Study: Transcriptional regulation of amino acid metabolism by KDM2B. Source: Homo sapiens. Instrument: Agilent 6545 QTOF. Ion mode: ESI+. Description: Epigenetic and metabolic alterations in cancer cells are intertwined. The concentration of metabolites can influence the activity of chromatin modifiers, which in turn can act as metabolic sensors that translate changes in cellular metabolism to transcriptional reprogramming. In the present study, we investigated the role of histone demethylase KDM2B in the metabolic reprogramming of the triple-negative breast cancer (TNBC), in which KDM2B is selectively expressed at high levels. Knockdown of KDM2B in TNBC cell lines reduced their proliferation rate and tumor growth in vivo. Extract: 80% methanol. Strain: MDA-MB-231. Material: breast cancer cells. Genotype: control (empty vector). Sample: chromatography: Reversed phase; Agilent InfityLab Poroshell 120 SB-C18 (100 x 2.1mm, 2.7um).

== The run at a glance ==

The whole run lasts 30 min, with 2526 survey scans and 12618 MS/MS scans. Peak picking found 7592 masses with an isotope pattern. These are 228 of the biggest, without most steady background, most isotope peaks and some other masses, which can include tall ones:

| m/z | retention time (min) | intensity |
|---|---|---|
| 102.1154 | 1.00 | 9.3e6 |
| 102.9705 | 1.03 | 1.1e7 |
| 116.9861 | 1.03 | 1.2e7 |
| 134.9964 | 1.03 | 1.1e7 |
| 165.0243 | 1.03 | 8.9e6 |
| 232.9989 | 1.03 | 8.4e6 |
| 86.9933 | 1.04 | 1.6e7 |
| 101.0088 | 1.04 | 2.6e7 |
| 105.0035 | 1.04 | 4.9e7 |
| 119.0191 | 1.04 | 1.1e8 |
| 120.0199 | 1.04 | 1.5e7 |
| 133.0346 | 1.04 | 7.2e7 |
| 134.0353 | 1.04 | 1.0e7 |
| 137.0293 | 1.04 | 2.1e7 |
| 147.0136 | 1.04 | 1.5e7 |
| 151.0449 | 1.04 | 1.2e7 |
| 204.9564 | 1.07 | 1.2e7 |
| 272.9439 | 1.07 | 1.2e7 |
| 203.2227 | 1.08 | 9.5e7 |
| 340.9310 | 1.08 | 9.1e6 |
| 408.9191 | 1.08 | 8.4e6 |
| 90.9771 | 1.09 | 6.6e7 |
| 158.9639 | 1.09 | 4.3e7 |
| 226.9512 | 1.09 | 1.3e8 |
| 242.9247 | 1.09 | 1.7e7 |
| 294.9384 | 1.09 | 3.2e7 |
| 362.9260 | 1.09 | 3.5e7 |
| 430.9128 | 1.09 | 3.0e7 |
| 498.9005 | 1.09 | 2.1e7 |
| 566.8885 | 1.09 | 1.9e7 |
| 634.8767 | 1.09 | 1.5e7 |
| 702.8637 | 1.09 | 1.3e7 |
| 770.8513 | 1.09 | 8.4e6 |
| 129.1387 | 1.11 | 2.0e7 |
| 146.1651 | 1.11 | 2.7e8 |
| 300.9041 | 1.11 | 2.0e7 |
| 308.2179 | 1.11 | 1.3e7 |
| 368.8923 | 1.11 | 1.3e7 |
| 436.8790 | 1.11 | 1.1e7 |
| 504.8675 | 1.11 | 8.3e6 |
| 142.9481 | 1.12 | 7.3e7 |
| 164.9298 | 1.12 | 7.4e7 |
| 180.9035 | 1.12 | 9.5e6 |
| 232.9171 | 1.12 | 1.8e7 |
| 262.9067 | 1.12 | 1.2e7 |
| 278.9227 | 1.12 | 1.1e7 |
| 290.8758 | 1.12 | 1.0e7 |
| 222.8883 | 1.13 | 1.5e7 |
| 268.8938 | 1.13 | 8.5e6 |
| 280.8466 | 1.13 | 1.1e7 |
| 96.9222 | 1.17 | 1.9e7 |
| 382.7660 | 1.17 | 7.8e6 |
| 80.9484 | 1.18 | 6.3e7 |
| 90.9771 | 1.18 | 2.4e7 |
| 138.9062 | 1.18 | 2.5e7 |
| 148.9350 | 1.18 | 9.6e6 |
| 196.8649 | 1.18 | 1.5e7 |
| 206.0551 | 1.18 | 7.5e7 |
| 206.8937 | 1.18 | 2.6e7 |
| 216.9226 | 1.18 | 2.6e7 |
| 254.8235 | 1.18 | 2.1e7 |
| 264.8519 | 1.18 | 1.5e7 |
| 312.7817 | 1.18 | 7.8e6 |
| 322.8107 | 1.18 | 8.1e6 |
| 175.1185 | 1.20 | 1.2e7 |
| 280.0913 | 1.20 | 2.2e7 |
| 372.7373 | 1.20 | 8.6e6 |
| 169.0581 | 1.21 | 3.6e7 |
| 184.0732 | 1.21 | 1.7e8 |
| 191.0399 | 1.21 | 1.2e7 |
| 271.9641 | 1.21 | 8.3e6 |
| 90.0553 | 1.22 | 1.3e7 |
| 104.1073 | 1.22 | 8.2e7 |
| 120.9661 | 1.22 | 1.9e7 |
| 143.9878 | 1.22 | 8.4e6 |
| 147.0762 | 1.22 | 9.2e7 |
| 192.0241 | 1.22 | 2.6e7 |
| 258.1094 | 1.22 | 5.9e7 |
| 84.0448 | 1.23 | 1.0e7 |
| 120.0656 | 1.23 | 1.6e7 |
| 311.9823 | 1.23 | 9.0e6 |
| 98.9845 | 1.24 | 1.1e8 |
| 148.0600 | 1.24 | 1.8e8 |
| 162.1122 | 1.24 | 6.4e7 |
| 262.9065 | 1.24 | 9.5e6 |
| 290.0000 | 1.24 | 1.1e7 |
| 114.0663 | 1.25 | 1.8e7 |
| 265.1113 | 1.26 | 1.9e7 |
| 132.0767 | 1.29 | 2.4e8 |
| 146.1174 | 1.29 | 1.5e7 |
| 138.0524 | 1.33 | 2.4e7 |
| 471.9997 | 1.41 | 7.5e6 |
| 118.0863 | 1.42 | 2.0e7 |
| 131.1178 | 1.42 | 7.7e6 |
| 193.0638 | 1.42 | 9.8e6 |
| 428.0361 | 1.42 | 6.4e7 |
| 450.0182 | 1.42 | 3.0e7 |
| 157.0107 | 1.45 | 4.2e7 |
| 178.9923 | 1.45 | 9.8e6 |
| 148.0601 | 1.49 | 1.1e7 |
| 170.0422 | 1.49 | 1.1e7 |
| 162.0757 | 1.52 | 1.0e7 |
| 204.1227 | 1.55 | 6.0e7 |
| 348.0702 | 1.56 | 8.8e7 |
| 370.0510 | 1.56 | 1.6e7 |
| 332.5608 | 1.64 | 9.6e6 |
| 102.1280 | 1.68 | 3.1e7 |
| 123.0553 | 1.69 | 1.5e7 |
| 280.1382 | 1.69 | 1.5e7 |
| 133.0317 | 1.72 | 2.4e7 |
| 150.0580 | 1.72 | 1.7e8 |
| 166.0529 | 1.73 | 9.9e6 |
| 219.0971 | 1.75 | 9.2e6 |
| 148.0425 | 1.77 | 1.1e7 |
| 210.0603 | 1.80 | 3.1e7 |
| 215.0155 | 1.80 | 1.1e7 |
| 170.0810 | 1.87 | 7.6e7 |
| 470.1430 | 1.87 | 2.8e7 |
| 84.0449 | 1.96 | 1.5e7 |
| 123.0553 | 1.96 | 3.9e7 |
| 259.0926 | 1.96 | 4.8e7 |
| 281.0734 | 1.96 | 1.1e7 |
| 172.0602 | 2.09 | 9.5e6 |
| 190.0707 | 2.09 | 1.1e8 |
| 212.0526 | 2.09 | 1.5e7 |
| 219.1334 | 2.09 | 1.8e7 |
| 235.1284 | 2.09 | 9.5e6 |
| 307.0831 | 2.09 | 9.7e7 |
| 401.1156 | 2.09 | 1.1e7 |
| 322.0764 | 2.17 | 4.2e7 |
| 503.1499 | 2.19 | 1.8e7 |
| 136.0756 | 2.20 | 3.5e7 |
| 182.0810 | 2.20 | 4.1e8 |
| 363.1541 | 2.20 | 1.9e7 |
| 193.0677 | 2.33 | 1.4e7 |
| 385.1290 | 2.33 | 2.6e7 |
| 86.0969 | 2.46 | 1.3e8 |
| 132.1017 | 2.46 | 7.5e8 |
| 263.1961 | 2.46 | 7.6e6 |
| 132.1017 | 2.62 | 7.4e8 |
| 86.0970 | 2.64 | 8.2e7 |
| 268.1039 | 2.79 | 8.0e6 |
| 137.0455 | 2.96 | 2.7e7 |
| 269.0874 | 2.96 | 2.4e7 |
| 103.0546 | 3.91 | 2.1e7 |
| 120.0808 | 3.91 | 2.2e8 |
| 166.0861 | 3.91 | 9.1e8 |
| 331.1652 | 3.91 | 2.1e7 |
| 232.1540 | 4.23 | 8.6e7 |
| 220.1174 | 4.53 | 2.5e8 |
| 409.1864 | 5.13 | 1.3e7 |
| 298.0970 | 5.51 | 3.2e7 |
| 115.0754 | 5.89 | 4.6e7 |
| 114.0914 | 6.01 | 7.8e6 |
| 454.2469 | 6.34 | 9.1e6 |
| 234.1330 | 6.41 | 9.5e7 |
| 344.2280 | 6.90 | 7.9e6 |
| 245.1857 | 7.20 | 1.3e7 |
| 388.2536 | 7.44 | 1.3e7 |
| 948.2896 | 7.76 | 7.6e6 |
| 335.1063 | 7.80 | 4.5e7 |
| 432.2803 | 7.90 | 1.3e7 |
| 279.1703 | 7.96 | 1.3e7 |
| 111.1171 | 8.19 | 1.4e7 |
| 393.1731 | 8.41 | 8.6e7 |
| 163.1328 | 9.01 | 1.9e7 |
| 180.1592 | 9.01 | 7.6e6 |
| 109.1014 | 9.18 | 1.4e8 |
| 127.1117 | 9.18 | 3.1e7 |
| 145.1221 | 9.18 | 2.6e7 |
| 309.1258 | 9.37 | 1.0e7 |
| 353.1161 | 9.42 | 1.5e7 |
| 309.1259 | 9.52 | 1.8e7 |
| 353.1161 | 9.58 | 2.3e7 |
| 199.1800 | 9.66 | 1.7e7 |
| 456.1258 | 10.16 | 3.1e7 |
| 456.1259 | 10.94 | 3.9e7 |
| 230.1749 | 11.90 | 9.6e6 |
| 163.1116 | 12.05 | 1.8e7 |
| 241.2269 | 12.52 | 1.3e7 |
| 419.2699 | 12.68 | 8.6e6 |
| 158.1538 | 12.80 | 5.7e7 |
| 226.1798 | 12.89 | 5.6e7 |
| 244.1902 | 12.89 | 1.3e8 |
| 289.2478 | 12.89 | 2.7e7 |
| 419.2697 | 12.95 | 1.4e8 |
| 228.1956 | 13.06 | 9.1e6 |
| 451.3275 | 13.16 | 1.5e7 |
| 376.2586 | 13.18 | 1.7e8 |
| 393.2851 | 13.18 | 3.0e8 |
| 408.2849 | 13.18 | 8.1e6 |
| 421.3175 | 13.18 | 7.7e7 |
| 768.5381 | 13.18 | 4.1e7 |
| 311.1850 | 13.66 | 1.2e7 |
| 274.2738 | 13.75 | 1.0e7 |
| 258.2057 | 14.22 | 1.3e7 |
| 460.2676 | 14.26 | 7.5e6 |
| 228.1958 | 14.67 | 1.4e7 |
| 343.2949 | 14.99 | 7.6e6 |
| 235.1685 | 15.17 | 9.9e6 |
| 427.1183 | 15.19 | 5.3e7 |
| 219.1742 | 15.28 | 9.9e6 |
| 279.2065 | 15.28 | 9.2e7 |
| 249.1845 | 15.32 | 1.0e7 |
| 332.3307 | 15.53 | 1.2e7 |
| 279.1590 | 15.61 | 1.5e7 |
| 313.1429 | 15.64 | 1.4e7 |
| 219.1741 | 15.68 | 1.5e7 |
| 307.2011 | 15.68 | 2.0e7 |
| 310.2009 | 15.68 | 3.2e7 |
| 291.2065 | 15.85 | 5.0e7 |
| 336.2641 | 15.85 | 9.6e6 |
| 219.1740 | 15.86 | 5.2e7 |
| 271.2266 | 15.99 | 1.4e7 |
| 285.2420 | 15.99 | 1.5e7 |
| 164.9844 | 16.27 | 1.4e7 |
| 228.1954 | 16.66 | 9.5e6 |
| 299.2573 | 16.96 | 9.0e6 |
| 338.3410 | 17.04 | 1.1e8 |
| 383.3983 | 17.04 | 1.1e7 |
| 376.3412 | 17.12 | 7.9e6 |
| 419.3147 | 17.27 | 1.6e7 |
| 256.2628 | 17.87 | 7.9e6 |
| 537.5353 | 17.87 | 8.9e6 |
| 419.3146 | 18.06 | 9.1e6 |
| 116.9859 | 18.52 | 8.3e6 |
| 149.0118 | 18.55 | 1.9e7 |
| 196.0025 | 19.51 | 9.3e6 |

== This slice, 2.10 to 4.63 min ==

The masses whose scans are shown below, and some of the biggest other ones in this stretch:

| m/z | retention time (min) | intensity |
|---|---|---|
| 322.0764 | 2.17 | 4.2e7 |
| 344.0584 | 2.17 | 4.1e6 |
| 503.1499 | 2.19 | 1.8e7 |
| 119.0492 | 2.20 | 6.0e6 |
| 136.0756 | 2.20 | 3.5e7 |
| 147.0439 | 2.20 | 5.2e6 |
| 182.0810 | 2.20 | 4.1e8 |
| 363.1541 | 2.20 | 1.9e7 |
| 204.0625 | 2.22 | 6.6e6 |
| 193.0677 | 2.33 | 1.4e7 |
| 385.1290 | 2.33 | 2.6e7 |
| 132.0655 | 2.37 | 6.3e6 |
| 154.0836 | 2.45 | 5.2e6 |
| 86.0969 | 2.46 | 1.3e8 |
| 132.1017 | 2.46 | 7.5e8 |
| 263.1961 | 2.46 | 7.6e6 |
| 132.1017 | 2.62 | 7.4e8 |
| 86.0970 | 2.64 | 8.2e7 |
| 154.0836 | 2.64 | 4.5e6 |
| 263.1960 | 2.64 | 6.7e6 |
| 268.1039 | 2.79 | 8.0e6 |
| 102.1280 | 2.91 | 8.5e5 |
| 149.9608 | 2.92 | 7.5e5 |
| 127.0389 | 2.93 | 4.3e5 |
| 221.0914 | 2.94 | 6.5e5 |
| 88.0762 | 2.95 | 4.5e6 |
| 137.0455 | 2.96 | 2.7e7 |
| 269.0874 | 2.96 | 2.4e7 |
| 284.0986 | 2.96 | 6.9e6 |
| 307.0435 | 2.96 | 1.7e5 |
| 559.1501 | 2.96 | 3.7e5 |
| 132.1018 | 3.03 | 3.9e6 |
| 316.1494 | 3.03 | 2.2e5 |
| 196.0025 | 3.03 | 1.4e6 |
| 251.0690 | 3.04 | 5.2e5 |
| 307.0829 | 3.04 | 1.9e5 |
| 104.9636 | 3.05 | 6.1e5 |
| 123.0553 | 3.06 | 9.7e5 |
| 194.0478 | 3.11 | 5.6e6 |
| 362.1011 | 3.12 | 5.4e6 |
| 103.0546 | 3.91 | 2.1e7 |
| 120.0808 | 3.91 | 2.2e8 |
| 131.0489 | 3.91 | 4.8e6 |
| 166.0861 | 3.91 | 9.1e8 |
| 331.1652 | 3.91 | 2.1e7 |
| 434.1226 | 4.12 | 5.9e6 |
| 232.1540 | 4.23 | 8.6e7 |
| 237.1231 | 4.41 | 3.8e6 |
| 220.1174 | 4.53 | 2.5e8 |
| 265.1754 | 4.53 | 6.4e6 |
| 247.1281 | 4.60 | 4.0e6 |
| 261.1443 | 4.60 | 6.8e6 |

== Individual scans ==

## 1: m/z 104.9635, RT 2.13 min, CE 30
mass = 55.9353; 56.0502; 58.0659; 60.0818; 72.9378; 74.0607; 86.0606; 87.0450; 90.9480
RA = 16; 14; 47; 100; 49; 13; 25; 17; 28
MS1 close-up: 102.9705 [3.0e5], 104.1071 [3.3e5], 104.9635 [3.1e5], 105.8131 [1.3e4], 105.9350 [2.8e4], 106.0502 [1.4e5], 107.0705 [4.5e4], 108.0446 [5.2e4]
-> Reads as iron adduct ion (FeCH5O2+). (p = 0.97)

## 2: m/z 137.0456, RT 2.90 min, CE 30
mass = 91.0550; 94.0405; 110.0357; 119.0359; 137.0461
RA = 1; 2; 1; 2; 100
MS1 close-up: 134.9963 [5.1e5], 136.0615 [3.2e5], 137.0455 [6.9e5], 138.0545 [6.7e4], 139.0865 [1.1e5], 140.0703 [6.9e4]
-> The ion is C5H5N4O+. May be an in-source fragment. (p = 1.00).
Peaks:
- 137.0461 precursor
- 119.0359 C5H3N4+ loss of H2O
- 110.0357 C4H4N3O+ loss of HCN
- 94.0405 C4H4N3+ loss of HNCO

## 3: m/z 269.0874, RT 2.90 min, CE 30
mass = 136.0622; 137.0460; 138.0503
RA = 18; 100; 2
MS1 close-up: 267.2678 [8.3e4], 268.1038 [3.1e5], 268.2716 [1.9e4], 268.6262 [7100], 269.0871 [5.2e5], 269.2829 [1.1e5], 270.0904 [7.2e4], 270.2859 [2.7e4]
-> [M+H]+ of C10H12N4O5: Inosine, O=c1nc[nH]c2c1ncn2C1OC(CO)C(O)C1O. (p = 0.91). Class: Purine nucleosides.
Peaks:
- 137.0460 C5H5N4O+ (*n1cnc2c(=O)nc[nH]c21)
Ranked candidates for C10H12N4O5 [M+H]+:
- Inosine, O=c1nc[nH]c2c1ncn2C1OC(CO)C(O)C1O 0.91
- other 0.09

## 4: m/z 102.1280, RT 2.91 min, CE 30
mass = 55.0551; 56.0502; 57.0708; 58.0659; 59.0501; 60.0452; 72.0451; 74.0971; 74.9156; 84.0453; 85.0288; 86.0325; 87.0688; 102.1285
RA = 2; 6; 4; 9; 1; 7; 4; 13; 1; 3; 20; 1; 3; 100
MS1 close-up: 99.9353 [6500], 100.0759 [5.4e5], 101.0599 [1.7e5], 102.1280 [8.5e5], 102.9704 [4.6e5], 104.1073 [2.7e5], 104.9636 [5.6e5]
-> C6H16N+; most likely C6H15N as [M+H]+. No structure assigned.

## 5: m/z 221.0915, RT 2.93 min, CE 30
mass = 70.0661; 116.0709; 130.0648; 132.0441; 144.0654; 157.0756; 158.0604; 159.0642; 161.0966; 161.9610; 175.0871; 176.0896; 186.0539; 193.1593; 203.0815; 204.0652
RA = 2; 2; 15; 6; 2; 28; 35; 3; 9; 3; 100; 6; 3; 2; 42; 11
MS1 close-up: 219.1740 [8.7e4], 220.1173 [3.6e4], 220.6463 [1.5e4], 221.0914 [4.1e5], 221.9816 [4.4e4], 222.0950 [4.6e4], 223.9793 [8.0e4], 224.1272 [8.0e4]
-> C11H13N2O3+; most likely C11H12N2O3 as [M+H]+. No structure assigned. (p = 0.93).
Peaks:
- 203.0815 C11H11N2O2+ loss of H2O
- 175.0871 C10H11N2O+ loss of CH2O2
- 158.0604 C10H8NO+ loss of CH5NO2
- 157.0756 C10H9N2+ loss of CH2O2 + H2O
- 132.0441 C8H6NO+ loss of C3H7NO2
- 130.0648 C9H8N+ loss of C2H5NO3
Ranked candidates for C11H12N2O3 [M+H]+:
- Oxindolylalanine, NC(CC1C(=O)Nc2ccccc21)C(=O)O 0.46
- O=C(O)C1CC2c3ccccc3NOC2N1 0.04
- 2-(3-amino-2-oxo-3,4-dihydro-1H-quinolin-4-yl)acetic acid, NC1C(=O)Nc2ccccc2C1CC(=O)O 0.04
- O=C(O)C1CC2(O)c3ccccc3NC2N1 0.03
- other 0.43

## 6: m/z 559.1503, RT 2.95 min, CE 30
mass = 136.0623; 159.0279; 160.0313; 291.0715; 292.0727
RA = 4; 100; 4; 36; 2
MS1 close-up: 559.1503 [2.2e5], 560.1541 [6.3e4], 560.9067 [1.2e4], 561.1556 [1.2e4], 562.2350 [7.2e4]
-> Elutes with scan 3, and the two masses fit one molecule, C10H12N4O5, as [M+H]+ there and [2M+Na]+ here. The ion is then C20H24N8NaO10+.

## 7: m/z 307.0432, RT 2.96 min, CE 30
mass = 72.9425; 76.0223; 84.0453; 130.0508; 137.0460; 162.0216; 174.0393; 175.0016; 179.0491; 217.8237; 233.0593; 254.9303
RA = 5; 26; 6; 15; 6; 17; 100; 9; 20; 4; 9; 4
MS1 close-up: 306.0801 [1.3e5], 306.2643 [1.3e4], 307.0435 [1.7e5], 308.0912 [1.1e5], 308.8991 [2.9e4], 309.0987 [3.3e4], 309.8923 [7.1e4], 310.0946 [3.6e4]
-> Appears at about the same time as scan 3, and the two masses fit one molecule, C10H12N4O5, as [M+H]+ there and [M+K]+ here. [M+K]+ of C10H12N4O5, probably Inosine, O=c1nc[nH]c2c1ncn2C1OC(CO)C(O)C1O. (p = 0.84). Class: Purine nucleosides. Another ion of the same compound would help confirm this.
Peaks:
- 175.0016 C5H4KN4O+ loss of C5H8O4
- 174.0393 C4H6N4O4+•
- 137.0460 C5H5N4O+ (*n1cnc2c(=O)nc[nH]c21)
- 130.0508 C5H8NO3+ loss of C5H4KN3O2
- 84.0453 C4H6NO+

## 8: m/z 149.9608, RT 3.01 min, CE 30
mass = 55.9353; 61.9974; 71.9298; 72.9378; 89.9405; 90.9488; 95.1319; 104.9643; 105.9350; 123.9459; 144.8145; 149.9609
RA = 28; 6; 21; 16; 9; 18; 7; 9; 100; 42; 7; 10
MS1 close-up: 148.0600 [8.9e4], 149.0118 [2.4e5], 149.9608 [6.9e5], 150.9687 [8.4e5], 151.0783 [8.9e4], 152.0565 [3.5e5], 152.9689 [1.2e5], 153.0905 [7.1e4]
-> Likely inorganic or metal-containing ion. (p = 0.80)

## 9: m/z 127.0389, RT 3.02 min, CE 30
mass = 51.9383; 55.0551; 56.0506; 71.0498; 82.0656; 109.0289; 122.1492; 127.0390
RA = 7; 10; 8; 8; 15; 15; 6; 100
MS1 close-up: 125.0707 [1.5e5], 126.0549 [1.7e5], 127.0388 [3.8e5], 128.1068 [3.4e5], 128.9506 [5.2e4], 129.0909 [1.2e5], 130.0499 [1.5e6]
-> The ion is C6H7O3+.

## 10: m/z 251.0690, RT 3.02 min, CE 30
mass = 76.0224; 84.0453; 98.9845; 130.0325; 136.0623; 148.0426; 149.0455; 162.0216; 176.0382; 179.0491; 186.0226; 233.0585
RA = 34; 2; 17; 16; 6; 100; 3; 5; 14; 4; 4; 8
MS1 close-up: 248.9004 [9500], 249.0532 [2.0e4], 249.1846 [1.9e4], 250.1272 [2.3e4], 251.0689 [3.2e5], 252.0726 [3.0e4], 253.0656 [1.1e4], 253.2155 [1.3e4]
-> C8H15N2O5S+; most likely C8H14N2O5S as [M+H]+. No structure assigned. (p = 1.00). Class: Carboxylic acids and derivatives.
Peaks:
- 176.0382 C6H10NO3S+ loss of C2H5NO2
- 162.0216 C5H8NO3S+ loss of C3H7NO2
- 148.0426 C5H10NO2S+ loss of C3H5NO3
- 130.0325 C5H8NOS+ loss of C3H7NO4
- 76.0224 C2H6NS+ loss of C6H9NO5
Ranked candidates for C8H14N2O5S [M+H]+:
- CC(O)C(=O)NC(CS)C(=O)NCC(=O)O (in silico) 0.21
- other 0.79

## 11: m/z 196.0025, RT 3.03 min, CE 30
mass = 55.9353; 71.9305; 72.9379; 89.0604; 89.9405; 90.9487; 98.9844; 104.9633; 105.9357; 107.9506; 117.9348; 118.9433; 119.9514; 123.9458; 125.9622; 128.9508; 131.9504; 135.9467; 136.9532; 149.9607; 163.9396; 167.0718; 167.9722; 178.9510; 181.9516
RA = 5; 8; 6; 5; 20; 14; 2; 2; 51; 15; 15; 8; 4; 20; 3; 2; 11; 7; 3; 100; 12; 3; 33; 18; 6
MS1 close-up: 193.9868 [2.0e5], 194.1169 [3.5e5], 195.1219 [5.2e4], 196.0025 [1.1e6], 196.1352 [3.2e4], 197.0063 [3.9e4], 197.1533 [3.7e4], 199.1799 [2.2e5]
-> Likely inorganic or metal-containing ion. (p = 0.80)

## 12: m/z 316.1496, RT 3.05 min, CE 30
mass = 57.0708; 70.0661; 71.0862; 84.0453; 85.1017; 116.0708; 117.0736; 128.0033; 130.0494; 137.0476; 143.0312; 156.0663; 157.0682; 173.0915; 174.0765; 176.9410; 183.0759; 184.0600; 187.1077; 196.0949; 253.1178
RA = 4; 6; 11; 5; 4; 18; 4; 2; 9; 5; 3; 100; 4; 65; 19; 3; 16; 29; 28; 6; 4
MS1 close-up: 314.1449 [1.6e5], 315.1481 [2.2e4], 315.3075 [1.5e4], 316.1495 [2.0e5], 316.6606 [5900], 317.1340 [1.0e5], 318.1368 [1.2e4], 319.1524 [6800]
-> C13H22N3O6+; most likely C13H21N3O6 as [M+H]+. No structure assigned. (p = 0.99). Class: Carboxylic acids and derivatives.
Peaks:
- 187.1077 C8H15N2O3+ loss of C5H7NO3
- 174.0765 C7H12NO4+ loss of C6H10N2O2
- 156.0663 C7H10NO3+ loss of C6H12N2O3
- 130.0494 C5H8NO3+ loss of C8H14N2O3
- 116.0708 C5H10NO2+
- 84.0453 C4H6NO+
- 71.0862 C5H11+
- 70.0661 C4H8N+
- 57.0708 C4H9+
Ranked candidates for C13H21N3O6 [M+H]+:
- CC(NC(CCC(N)=O)C(=O)O)C(=O)N1CCCC1C(=O)O (in silico) 0.13
- other 0.87

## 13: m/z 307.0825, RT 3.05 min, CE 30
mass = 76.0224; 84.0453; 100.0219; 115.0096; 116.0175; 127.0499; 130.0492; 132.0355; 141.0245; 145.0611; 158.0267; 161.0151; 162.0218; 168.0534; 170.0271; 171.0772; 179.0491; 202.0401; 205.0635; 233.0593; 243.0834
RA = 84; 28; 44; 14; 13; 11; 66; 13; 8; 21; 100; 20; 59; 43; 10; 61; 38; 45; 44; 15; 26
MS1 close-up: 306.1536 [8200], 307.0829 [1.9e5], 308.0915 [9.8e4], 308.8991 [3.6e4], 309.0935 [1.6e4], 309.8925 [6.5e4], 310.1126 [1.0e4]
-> By mass alone: 171.0772 C7H11N2O3+, 145.0611 C5H9N2O3+.

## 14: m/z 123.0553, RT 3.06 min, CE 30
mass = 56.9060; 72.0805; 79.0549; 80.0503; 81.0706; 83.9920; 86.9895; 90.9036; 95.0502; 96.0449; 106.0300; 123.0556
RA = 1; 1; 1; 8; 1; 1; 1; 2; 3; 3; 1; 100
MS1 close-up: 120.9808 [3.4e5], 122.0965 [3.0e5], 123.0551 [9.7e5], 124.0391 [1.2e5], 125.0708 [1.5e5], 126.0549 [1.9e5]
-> Likely Nicotinamide, NC(=O)c1cccnc1 or a close isomer (C6H6N2O, [M+H]+). (p = 0.72). Class: Pyridines and derivatives.
Peaks:
- 123.0556 precursor
- 106.0300 C6H4NO+ loss of NH3
- 96.0449 C5H6NO+ loss of HCN
- 80.0503 C5H6N+ loss of HNCO
Ranked candidates for C6H6N2O [M+H]+:
- Nicotinamide, NC(=O)c1cccnc1 0.44
- Isonicotinamide, NC(=O)c1ccncc1 0.05
- other 0.51

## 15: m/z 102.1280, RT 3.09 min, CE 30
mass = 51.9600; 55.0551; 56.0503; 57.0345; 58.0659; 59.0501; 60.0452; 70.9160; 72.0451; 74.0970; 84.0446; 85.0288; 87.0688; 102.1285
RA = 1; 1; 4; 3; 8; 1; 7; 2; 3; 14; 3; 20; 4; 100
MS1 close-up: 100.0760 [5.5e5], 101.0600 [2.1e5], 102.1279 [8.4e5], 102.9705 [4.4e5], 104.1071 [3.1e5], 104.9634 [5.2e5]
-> C6H16N+; most likely C6H15N as [M+H]+. No structure assigned.

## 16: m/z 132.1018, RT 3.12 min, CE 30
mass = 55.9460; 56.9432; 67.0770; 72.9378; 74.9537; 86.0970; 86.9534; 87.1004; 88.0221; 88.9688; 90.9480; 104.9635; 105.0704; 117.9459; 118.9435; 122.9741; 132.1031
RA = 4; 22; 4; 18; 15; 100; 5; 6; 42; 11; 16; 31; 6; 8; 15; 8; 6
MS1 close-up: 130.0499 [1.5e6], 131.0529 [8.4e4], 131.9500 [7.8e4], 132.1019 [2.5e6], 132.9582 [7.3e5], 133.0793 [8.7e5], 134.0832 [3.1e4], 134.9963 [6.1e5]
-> The ion is C6H14NO2+. Much of the strong signal is not assigned to this ion.

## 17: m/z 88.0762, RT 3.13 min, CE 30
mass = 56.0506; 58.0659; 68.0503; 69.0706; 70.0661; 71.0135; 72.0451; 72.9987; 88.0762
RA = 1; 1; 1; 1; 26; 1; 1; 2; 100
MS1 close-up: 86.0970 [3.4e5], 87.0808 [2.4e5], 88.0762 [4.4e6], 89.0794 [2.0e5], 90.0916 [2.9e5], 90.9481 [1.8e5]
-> The ion is C4H10NO+. (p = 0.92).
Peaks:
- 88.0762 precursor
- 70.0661 C4H8N+ loss of H2O
Ranked candidates:
- Diethanolamine, OCCNCCO as [M+H-H2O]+ 0.28
- 1,2-dimethylaziridin-2-ol, CN1CC1(C)O as [M+H]+ 0.05
- 2-(1-Aziridinyl)ethanol, OCCN1CC1 as [M+H]+ 0.04
- other 0.63

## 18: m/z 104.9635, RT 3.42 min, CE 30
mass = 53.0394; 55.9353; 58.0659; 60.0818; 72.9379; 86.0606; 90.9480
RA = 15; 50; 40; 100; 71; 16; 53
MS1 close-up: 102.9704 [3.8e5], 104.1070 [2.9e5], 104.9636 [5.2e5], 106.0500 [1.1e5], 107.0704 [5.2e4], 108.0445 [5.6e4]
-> Reads as iron adduct ion (FeCH5O2+). (p = 0.97)

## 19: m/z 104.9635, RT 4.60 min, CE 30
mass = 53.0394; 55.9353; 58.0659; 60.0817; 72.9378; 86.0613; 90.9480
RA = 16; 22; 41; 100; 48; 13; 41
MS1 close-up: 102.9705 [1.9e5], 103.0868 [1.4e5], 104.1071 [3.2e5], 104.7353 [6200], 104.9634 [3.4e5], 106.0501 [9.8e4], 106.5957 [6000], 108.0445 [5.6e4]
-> Reads as iron adduct ion (FeCH5O2+). (p = 0.97)

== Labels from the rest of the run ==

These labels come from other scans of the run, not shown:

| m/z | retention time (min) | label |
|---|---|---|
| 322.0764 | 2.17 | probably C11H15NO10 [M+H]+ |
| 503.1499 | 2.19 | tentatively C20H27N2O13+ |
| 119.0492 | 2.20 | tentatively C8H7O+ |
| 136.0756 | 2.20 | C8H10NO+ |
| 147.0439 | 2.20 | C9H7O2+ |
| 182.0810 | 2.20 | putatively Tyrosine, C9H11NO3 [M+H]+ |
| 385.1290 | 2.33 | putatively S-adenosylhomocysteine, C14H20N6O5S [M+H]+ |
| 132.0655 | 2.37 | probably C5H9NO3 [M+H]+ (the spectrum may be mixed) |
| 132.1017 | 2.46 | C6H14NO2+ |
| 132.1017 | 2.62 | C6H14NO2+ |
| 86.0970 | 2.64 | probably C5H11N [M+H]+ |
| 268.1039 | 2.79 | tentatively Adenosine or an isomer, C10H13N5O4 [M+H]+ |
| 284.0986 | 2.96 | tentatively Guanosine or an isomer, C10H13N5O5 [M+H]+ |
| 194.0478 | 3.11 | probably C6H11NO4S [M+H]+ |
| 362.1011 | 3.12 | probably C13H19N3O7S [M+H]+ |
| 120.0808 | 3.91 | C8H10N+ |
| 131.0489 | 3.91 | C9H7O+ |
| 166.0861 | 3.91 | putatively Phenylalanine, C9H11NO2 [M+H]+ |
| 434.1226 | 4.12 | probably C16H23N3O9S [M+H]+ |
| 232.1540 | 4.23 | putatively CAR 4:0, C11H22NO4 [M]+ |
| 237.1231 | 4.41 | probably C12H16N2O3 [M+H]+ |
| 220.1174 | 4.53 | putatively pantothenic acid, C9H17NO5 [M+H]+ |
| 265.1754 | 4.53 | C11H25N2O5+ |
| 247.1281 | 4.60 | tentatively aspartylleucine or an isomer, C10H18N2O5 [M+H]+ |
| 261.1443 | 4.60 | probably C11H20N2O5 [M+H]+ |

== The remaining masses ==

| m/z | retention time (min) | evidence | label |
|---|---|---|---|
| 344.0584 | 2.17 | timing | probably [M+Na]+ of the molecule that gives 322.0764 (C11H15NO10) |
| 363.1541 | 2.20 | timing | probably [2M+H]+ of the molecule that gives 182.0810 (putatively Tyrosine) |
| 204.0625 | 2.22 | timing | probably [M+Na]+ of the molecule that gives 182.0810 (putatively Tyrosine) |
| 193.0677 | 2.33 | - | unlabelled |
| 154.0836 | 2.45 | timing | probably [M+Na]+ of the molecule that gives 132.1017 (C6H13NO2) |
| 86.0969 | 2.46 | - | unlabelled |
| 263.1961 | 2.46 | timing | probably [2M+H]+ of the molecule that gives 132.1017 (C6H13NO2) |
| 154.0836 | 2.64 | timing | probably [M+Na]+ of the molecule that gives 132.1017 (C6H13NO2) |
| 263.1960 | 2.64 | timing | probably [2M+H]+ of the molecule that gives 132.1017 (C6H13NO2) |
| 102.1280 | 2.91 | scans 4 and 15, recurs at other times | probably C6H15N [M+H]+ (perhaps background, or a peak's tail) |
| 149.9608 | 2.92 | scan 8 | probably an inorganic or metal-containing ion |
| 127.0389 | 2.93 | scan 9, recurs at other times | probably C6H7O3+ (perhaps background, or a peak's tail) |
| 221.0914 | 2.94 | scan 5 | probably C11H12N2O3 [M+H]+ |
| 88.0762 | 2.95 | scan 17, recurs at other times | C4H10NO+ (perhaps background, or a peak's tail) |
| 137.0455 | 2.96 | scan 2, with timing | C5H5N4O+, probably an in-source fragment of the molecule that gives 269.0874 (Inosine) |
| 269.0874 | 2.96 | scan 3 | Inosine, C10H12N4O5 [M+H]+ |
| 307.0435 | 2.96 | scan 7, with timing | probably [M+K]+ of the molecule that gives 269.0874 (Inosine) |
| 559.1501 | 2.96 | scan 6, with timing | probably [2M+Na]+ of the molecule that gives 269.0874 (Inosine) |
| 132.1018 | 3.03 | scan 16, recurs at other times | probably C6H14NO2+ (the spectrum may be mixed) (perhaps background, or a peak's tail) |
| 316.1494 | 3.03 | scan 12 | probably C13H21N3O6 [M+H]+ |
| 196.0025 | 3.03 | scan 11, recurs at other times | probably an inorganic or metal-containing ion (perhaps background, or a peak's tail) |
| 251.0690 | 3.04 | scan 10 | probably C8H14N2O5S [M+H]+ |
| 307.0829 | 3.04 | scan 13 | unlabelled |
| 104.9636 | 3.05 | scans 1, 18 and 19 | probably an iron adduct ion |
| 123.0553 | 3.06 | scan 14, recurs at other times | likely Nicotinamide or an isomer, C6H6N2O [M+H]+ (perhaps background, or a peak's tail) |
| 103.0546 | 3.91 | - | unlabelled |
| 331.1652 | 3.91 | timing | probably [2M+H]+ of the molecule that gives 166.0861 (putatively Phenylalanine) |

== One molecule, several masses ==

- At 2.17 min, 2 masses probably come from one molecule, C11H15NO10: 322.0764 [M+H]+ and 344.0584 [M+Na]+.
- At 2.20 min, 3 masses probably come from one molecule, putatively Tyrosine (C9H11NO3): 182.0810 [M+H]+, 204.0625 [M+Na]+ and 363.1541 [2M+H]+.
- At 2.46 min, 3 masses probably come from one molecule, C6H13NO2: 132.1017 [M+H]+, 154.0836 [M+Na]+ and 263.1961 [2M+H]+.
- At 2.62 min, 3 masses probably come from one molecule, C6H13NO2: 132.1017 [M+H]+, 154.0836 [M+Na]+ and 263.1960 [2M+H]+.
- At 2.96 min, 4 masses probably come from one molecule, Inosine (C10H12N4O5): 269.0874 [M+H]+, 307.0435 [M+K]+, 559.1501 [2M+Na]+ and 137.0455 fragment.
- At 3.91 min, 2 masses probably come from one molecule, putatively Phenylalanine (C9H11NO2): 166.0861 [M+H]+ and 331.1652 [2M+H]+.